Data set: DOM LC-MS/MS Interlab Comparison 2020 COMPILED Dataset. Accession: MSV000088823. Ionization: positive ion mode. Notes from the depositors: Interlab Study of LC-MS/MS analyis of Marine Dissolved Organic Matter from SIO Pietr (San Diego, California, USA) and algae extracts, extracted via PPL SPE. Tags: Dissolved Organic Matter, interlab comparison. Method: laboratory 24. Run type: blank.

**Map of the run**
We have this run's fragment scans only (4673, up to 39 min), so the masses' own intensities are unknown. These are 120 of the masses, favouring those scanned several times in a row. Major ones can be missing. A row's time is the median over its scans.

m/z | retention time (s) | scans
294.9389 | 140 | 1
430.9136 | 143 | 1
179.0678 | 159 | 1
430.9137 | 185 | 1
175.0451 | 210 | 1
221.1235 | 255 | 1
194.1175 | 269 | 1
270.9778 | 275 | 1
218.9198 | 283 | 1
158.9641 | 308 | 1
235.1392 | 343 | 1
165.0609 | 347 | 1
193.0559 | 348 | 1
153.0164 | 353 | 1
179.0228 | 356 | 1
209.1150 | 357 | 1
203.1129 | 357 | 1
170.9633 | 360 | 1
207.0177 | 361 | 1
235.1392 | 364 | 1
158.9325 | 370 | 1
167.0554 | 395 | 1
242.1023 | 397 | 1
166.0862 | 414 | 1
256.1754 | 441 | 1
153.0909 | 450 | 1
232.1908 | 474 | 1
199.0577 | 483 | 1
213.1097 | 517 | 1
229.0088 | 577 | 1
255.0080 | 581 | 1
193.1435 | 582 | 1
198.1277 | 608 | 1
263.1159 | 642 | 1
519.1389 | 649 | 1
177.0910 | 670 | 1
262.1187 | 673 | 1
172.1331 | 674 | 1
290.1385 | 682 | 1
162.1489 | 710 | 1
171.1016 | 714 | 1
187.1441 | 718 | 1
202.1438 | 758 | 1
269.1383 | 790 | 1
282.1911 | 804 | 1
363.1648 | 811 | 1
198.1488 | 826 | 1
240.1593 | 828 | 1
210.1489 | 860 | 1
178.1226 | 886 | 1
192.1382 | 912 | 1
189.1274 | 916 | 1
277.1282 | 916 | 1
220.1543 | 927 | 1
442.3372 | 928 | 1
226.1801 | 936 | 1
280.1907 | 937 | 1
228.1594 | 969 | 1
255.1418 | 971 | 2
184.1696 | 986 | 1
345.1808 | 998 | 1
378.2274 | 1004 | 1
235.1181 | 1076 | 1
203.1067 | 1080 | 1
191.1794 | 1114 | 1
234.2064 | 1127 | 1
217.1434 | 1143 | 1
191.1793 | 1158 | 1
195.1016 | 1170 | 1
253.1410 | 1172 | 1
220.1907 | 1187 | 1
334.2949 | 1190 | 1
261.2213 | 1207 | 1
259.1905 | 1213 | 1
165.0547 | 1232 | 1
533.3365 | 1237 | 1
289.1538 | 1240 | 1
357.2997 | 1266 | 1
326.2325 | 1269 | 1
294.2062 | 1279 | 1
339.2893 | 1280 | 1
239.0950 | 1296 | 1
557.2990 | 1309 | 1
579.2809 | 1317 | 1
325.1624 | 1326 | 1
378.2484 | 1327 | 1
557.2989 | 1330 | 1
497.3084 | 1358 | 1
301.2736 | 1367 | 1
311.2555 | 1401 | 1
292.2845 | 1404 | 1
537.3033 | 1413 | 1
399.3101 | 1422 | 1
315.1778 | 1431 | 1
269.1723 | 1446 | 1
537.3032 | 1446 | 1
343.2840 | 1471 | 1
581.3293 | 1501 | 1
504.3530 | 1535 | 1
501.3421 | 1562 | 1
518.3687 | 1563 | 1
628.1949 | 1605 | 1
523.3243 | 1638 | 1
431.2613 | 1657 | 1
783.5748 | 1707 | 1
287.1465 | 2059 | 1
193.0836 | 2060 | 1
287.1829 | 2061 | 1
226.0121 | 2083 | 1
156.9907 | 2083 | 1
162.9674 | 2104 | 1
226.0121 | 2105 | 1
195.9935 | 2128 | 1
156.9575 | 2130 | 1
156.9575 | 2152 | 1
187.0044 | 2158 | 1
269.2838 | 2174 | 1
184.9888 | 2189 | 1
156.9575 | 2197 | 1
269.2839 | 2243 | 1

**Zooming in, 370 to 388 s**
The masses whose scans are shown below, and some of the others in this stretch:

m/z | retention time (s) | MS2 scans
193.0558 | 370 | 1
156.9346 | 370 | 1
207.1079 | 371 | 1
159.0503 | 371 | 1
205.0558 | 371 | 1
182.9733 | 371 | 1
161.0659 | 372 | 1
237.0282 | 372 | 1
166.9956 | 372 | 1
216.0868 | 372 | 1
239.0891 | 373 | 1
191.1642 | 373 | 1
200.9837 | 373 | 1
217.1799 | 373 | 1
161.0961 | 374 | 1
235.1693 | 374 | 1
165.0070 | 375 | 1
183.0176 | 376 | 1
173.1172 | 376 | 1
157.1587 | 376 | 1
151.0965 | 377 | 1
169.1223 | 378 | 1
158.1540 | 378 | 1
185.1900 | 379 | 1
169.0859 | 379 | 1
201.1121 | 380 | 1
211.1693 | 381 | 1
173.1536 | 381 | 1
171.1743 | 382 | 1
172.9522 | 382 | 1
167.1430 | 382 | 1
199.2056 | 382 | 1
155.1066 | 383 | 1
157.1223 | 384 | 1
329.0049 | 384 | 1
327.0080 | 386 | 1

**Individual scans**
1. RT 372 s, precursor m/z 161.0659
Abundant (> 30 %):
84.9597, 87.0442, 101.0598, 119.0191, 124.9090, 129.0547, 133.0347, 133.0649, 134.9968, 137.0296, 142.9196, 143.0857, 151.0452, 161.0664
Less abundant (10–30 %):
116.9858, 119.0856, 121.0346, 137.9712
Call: Mass differences fit C2H4 to 133.0347, C3H6 to 119.0191.

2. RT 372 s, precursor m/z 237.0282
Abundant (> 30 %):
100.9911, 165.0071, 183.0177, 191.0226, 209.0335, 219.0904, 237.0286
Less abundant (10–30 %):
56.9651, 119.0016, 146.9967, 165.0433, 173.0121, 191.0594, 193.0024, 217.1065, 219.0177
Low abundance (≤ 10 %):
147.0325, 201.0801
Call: Mass differences fit H2O to 219.0177, CO to 209.0335, CH2O2 to 191.0226, CH2O2 + H2O to 173.0121.

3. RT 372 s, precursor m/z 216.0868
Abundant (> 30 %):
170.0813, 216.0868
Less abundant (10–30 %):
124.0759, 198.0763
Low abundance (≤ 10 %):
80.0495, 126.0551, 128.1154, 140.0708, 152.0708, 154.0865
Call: C9H14NO5+; most likely C9H13NO5 as [M+H]+. No structure assigned. (p = 0.95). Class: Carboxylic acids and derivatives.
Peaks:
- 80.0495 C5H6N+
- 124.0759 C7H10NO+ loss of C2H4O4
- 126.0551 C6H8NO2+ loss of C3H6O3
- 140.0708 C7H10NO2+ loss of C2H4O3
- 152.0708 C8H10NO2+ loss of CH2O2 + H2O
- 170.0813 C8H12NO3+ loss of CH2O2
- 198.0763 C9H12NO4+ loss of H2O
- 216.0868 C9H14NO5+ (precursor)

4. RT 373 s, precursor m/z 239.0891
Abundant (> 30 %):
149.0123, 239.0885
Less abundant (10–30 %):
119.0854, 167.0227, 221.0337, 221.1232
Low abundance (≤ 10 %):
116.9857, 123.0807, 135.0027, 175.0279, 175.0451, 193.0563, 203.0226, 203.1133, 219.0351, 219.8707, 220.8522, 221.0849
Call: Best ion formula, uncertain: C10H16NaO5+. This ion alone may not settle the call.

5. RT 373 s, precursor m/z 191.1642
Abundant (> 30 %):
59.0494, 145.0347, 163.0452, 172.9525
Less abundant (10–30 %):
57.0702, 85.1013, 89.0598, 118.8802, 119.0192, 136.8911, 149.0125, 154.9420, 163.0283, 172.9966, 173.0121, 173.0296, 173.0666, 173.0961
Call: Ion formula C10H23O3+; adduct and structure open. A better scan would help confirm this. Much of the strong signal is not assigned to this ion.

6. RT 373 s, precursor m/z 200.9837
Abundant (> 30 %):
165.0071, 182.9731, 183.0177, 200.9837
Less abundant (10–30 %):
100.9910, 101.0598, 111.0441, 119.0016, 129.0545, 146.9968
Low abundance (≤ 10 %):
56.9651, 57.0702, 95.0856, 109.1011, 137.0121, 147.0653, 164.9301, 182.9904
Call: Mass differences fit H2O to 182.9731, HCl to 165.0071.

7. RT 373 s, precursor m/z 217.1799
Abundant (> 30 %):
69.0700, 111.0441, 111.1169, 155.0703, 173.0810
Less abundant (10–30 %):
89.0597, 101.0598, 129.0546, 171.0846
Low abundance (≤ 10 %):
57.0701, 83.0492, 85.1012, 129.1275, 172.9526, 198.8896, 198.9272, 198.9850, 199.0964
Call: C12H25O3+; most likely C12H24O3 as [M+H]+. No structure assigned.

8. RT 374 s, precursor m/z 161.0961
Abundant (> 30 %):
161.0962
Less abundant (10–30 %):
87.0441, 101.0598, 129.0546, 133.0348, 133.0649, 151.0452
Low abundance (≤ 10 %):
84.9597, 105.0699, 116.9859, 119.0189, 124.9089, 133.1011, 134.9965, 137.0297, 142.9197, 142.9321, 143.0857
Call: Best ion formula, uncertain: C11H13O+.

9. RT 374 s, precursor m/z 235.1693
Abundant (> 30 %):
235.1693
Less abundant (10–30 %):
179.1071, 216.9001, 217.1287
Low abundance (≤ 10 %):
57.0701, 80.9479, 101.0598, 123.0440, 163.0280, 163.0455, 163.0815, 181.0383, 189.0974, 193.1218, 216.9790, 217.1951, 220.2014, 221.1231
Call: Best ion formula, uncertain: C15H23O2+.

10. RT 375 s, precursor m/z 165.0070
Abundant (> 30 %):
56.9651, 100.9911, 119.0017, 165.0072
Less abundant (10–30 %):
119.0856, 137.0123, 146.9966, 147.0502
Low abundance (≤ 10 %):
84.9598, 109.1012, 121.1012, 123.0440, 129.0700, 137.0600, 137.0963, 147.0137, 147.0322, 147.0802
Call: Likely calcium adduct ion: CaC3H9O5+. (p = 0.74)

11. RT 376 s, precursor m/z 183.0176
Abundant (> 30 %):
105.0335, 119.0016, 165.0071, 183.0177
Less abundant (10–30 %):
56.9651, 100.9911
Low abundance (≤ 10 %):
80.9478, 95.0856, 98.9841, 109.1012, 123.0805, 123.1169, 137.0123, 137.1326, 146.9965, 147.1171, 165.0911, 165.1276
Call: Mass differences fit H2O to 165.0071, CH2O2 + H2O to 119.0016.

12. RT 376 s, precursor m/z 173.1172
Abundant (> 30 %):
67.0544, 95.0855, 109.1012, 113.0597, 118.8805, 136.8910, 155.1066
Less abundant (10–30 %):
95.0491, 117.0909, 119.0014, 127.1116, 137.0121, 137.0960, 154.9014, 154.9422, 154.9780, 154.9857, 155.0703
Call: C9H17O3+; most likely C9H16O3 as [M+H]+. No structure assigned. (p = 0.81).
Peaks:
- 67.0544 C5H7+
- 95.0491 C6H7O+
- 95.0855 C7H11+ loss of C2H6O3
- 109.1012 C8H13+ loss of CH2O2 + H2O
- 113.0597 C6H9O2+ loss of C3H8O
- 117.0909 C6H13O2+ loss of C3H4O
- 127.1116 C8H15O+ loss of CH2O2
- 137.0960 C9H13O+ loss of 2 H2O
- 155.1066 C9H15O2+ loss of H2O

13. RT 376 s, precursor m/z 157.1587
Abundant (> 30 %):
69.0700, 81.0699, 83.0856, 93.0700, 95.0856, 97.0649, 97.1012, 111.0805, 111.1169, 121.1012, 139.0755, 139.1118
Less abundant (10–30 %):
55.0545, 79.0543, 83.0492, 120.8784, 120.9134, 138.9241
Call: C10H21O+; most likely C10H20O as [M+H]+. No structure assigned.

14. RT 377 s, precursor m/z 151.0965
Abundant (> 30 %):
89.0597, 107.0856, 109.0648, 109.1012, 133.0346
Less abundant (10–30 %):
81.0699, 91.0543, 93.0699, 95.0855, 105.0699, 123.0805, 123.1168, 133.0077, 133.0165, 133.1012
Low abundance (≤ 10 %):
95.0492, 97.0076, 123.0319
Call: C6H15O4+; most likely C6H14O4 as [M+H]+. No structure assigned. Much of the strong signal is not assigned to this ion.

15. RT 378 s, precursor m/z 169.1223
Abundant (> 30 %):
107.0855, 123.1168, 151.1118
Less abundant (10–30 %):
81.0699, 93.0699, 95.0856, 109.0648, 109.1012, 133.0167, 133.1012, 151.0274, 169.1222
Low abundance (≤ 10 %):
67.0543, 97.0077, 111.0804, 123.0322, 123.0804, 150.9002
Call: C10H17O2+; most likely C10H16O2 as [M+H]+. No structure assigned. (p = 0.95).
Peaks:
- 67.0543 C5H7+
- 81.0699 C6H9+ loss of C4H8O2
- 93.0699 C7H9+ loss of C3H8O2
- 95.0856 C7H11+ loss of C3H6O2
- 107.0855 C8H11+ loss of C2H6O2
- 109.0648 C7H9O+ loss of C3H8O
- 109.1012 C8H13+ loss of C2H4O2
- 111.0804 C7H11O+ loss of C3H6O
- 123.0804 C8H11O+ loss of C2H6O
- 123.1168 C9H15+ loss of CH2O2
- 133.1012 C10H13+ loss of 2 H2O
- 151.1118 C10H15O+ loss of H2O
- 169.1222 C10H17O2+ (precursor)

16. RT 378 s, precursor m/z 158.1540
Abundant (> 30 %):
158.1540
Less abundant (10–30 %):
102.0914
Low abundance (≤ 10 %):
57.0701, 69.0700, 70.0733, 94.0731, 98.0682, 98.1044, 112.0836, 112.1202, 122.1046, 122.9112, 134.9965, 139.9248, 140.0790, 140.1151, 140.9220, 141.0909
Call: C9H20NO+; most likely C9H19NO as [M+H]+. No structure assigned.

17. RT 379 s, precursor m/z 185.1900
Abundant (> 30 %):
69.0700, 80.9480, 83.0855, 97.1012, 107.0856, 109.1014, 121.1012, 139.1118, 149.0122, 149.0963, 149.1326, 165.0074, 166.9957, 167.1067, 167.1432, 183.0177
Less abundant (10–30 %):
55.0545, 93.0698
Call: C12H25O+; most likely C12H24O as [M+H]+. No structure assigned. Much of the strong signal is not assigned to this ion.

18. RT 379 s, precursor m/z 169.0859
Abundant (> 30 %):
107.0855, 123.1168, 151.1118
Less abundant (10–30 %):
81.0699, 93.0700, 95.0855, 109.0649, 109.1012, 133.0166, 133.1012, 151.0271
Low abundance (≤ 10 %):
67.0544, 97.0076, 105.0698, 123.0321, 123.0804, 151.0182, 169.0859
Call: C9H13O3+; most likely C9H12O3 as [M+H]+. No structure assigned. (p = 0.75).
Peaks:
- 67.0544 C5H7+
- 81.0699 C6H9+ loss of C3H4O3
- 93.0700 C7H9+ loss of C2H4O3
- 95.0855 C7H11+ loss of C2H2O3
- 105.0698 C8H9+ loss of CH2O2 + H2O
- 107.0855 C8H11+ loss of CH2O3
- 109.0649 C7H9O+ loss of C2H4O2
- 123.0804 C8H11O+ loss of CH2O2
- 169.0859 C9H13O3+ (precursor)

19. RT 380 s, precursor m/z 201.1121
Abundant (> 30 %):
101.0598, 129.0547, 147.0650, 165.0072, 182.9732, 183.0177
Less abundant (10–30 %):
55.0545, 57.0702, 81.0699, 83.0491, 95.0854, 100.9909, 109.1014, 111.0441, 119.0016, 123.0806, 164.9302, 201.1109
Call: Best ion formula, uncertain: C10H17O4+.

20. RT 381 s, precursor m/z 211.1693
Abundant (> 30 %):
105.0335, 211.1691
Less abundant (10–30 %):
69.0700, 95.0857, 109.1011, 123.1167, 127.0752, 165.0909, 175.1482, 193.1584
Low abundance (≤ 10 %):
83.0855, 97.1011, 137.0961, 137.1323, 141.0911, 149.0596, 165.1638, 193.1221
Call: Ion formula C13H23O2+; adduct and structure open. (p = 1.00).
Peaks:
- 69.0700 C5H9+
- 83.0855 C6H11+
- 95.0857 C7H11+
- 97.1011 C7H13+
- 109.1011 C8H13+
- 123.1167 C9H15+ loss of C4H8O2
- 127.0752 C7H11O2+ loss of C6H12
- 137.0961 C9H13O+ loss of C4H10O
- 137.1323 C10H17+ loss of C3H6O2
- 141.0911 C8H13O2+ loss of C5H10
- 165.1638 C12H21+ loss of CH2O2
- 175.1482 C13H19+ loss of 2 H2O
- 193.1584 C13H21O+ loss of H2O
- 211.1691 C13H23O2+ (precursor)

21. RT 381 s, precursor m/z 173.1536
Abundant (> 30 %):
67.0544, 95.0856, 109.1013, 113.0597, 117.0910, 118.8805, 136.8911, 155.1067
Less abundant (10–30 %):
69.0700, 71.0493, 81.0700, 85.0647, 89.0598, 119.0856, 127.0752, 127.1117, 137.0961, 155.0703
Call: C10H21O2+; most likely C10H20O2 as [M+H]+. No structure assigned. (p = 0.91).
Peaks:
- 67.0544 C5H7+
- 69.0700 C5H9+
- 71.0493 C4H7O+
- 81.0700 C6H9+
- 85.0647 C5H9O+ loss of C5H12O
- 95.0856 C7H11+
- 109.1013 C8H13+
- 117.0910 C6H13O2+ loss of C4H8
- 127.1117 C8H15O+ loss of C2H6O

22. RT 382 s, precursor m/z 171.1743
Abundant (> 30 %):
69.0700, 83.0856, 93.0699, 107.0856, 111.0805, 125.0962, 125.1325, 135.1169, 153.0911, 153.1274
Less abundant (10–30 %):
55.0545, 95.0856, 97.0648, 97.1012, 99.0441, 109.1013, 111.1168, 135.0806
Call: C11H23O+; most likely C11H22O as [M+H]+. No structure assigned.

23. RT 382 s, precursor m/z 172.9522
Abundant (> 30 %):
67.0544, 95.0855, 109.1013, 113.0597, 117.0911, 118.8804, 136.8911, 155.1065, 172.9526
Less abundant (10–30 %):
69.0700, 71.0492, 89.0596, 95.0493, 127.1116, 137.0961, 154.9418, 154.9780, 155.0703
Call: Mass differences fit H2O to 154.9418.

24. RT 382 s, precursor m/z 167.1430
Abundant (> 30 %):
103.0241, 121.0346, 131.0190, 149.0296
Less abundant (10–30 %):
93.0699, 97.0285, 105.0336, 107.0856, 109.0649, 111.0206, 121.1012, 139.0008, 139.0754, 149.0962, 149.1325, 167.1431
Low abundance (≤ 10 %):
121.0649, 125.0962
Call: Best ion formula, uncertain: C11H19O+.

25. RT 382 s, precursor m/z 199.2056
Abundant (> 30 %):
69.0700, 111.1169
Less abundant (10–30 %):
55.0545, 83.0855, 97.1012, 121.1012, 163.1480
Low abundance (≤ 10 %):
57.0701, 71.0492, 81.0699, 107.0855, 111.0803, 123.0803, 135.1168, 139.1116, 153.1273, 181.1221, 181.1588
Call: C13H27O+; most likely C13H26O as [M+H]+. No structure assigned. (p = 0.96).
Peaks:
- 55.0545 C4H7+
- 57.0701 C4H9+
- 69.0700 C5H9+
- 71.0492 C4H7O+
- 81.0699 C6H9+
- 83.0855 C6H11+
- 97.1012 C7H13+
- 111.1169 C8H15+ loss of C5H12O

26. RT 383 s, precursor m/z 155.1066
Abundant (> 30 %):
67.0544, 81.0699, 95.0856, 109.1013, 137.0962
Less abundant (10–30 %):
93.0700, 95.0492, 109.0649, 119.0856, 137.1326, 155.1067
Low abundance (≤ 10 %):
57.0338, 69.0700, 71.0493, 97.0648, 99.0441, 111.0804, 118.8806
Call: Ion formula C9H15O2+; adduct and structure open. (p = 1.00).
Peaks:
- 57.0338 C3H5O+ loss of C6H10O
- 67.0544 C5H7+ loss of C4H8O2
- 69.0700 C5H9+ loss of C4H6O2
- 71.0493 C4H7O+ loss of C5H8O
- 81.0699 C6H9+ loss of C3H6O2
- 93.0700 C7H9+ loss of C2H6O2
- 95.0492 C6H7O+ loss of C3H8O
- 95.0856 C7H11+ loss of C2H4O2
- 97.0648 C6H9O+ loss of C3H6O
- 99.0441 C5H7O2+ loss of C4H8
- 109.0649 C7H9O+ loss of C2H6O
- 109.1013 C8H13+ loss of CH2O2
- 111.0804 C7H11O+ loss of C2H4O
- 119.0856 C9H11+ loss of 2 H2O
- 137.0962 C9H13O+ loss of H2O
- 155.1067 C9H15O2+ (precursor)

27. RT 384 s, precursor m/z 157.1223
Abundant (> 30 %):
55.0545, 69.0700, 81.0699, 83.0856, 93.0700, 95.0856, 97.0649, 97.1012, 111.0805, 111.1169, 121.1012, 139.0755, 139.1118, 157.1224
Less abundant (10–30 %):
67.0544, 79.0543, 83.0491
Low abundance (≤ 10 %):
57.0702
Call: C9H17O2+; most likely C9H16O2 as [M+H]+. No structure assigned. (p = 0.93). Class: Lactones.
Structure candidates for C9H16O2 [M+H]+, most likely first:
- Delta-nonalactone, CCCCC1CCCC(=O)O1 (10%)
- Allyl hexanoate, C=CCOC(=O)CCCCC (8%)
- Hept-trans-2-en-1-yl acetate, CCCCC=CCOC(C)=O (6%)
- 8-ethyloxocan-2-one, CCC1CCCCCC(=O)O1 (6%)
- -Nonanolactone, CCCCCC1CCC(=O)O1 (5%)
- other (65%)
Peaks:
- 55.0545 C4H7+
- 57.0702 C4H9+
- 67.0544 C5H7+ loss of C4H10O2
- 69.0700 C5H9+ loss of C4H8O2
- 79.0543 C6H7+
- 81.0699 C6H9+ loss of C3H8O2
- 83.0491 C5H7O+ loss of C4H10O
- 83.0856 C6H11+ loss of C3H6O2
- 93.0700 C7H9+
- 95.0856 C7H11+ loss of C2H6O2
- 97.0649 C6H9O+ loss of C3H8O
- 97.1012 C7H13+ loss of C2H4O2
- 111.0805 C7H11O+ loss of C2H6O
- 111.1169 C8H15+ loss of CH2O2
- 121.1012 C9H13+ loss of 2 H2O
- 139.1118 C9H15O+ loss of H2O
- 157.1224 C9H17O2+ (precursor)

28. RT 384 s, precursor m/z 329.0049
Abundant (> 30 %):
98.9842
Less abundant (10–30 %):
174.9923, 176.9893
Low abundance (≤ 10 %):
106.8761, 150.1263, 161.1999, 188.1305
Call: Best ion formula, uncertain: C9H19Cl3O4P+. What was isolated is the M+2 isotope of that ion. (p = 0.72)

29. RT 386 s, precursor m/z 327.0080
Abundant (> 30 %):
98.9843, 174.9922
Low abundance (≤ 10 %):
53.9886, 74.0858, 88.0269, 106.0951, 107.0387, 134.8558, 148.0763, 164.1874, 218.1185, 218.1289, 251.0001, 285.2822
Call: Best ion formula, uncertain: C9H19Cl3O4P+. The call may need more than this one scan. (p = 0.82)

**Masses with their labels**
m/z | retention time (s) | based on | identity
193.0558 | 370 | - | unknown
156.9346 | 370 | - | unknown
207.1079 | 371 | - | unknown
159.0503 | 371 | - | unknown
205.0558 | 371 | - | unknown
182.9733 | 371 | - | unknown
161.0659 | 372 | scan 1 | unknown
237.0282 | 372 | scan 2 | unknown
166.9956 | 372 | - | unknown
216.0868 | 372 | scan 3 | probably C9H13NO5 [M+H]+
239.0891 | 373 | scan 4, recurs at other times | tentatively C10H16NaO5+ (perhaps background, or a peak's tail)
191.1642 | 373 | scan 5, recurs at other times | probably C10H23O3+ (the spectrum may be mixed) (perhaps background, or a peak's tail)
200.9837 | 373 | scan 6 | unknown
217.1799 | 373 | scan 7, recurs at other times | probably C12H24O3 [M+H]+ (perhaps background, or a peak's tail)
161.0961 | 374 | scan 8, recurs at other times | tentatively C11H13O+ (perhaps background, or a peak's tail)
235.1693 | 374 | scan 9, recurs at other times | tentatively C15H23O2+ (perhaps background, or a peak's tail)
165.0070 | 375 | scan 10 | probably a calcium adduct ion
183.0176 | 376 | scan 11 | unknown
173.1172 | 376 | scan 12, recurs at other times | probably C9H16O3 [M+H]+ (perhaps background, or a peak's tail)
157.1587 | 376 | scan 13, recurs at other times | probably C10H20O [M+H]+ (perhaps background, or a peak's tail)
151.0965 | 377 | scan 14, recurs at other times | probably C6H14O4 [M+H]+ (the spectrum may be mixed) (perhaps background, or a peak's tail)
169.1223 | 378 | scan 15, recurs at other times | probably C10H16O2 [M+H]+ (perhaps background, or a peak's tail)
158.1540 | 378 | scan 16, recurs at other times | probably C9H19NO [M+H]+ (perhaps background, or a peak's tail)
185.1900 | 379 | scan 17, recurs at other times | probably C12H24O [M+H]+ (the spectrum may be mixed) (perhaps background, or a peak's tail)
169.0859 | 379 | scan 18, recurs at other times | probably C9H12O3 [M+H]+ (perhaps background, or a peak's tail)
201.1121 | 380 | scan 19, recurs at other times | tentatively C10H17O4+ (perhaps background, or a peak's tail)
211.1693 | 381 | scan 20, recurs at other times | C13H23O2+ (perhaps background, or a peak's tail)
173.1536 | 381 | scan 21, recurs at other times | probably C10H20O2 [M+H]+ (perhaps background, or a peak's tail)
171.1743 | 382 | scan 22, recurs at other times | probably C11H22O [M+H]+ (perhaps background, or a peak's tail)
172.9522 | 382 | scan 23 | unknown
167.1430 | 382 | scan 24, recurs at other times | tentatively C11H19O+ (perhaps background, or a peak's tail)
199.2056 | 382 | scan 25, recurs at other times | probably C13H26O [M+H]+ (perhaps background, or a peak's tail)
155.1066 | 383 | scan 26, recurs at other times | C9H15O2+ (perhaps background, or a peak's tail)
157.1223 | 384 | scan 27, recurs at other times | probably C9H16O2 [M+H]+ (perhaps background, or a peak's tail)
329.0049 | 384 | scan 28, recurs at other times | perhaps an isotope peak of C9H19Cl3O4P+ (perhaps background, or a peak's tail)
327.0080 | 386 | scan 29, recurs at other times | tentatively C9H19Cl3O4P+ (perhaps background, or a peak's tail)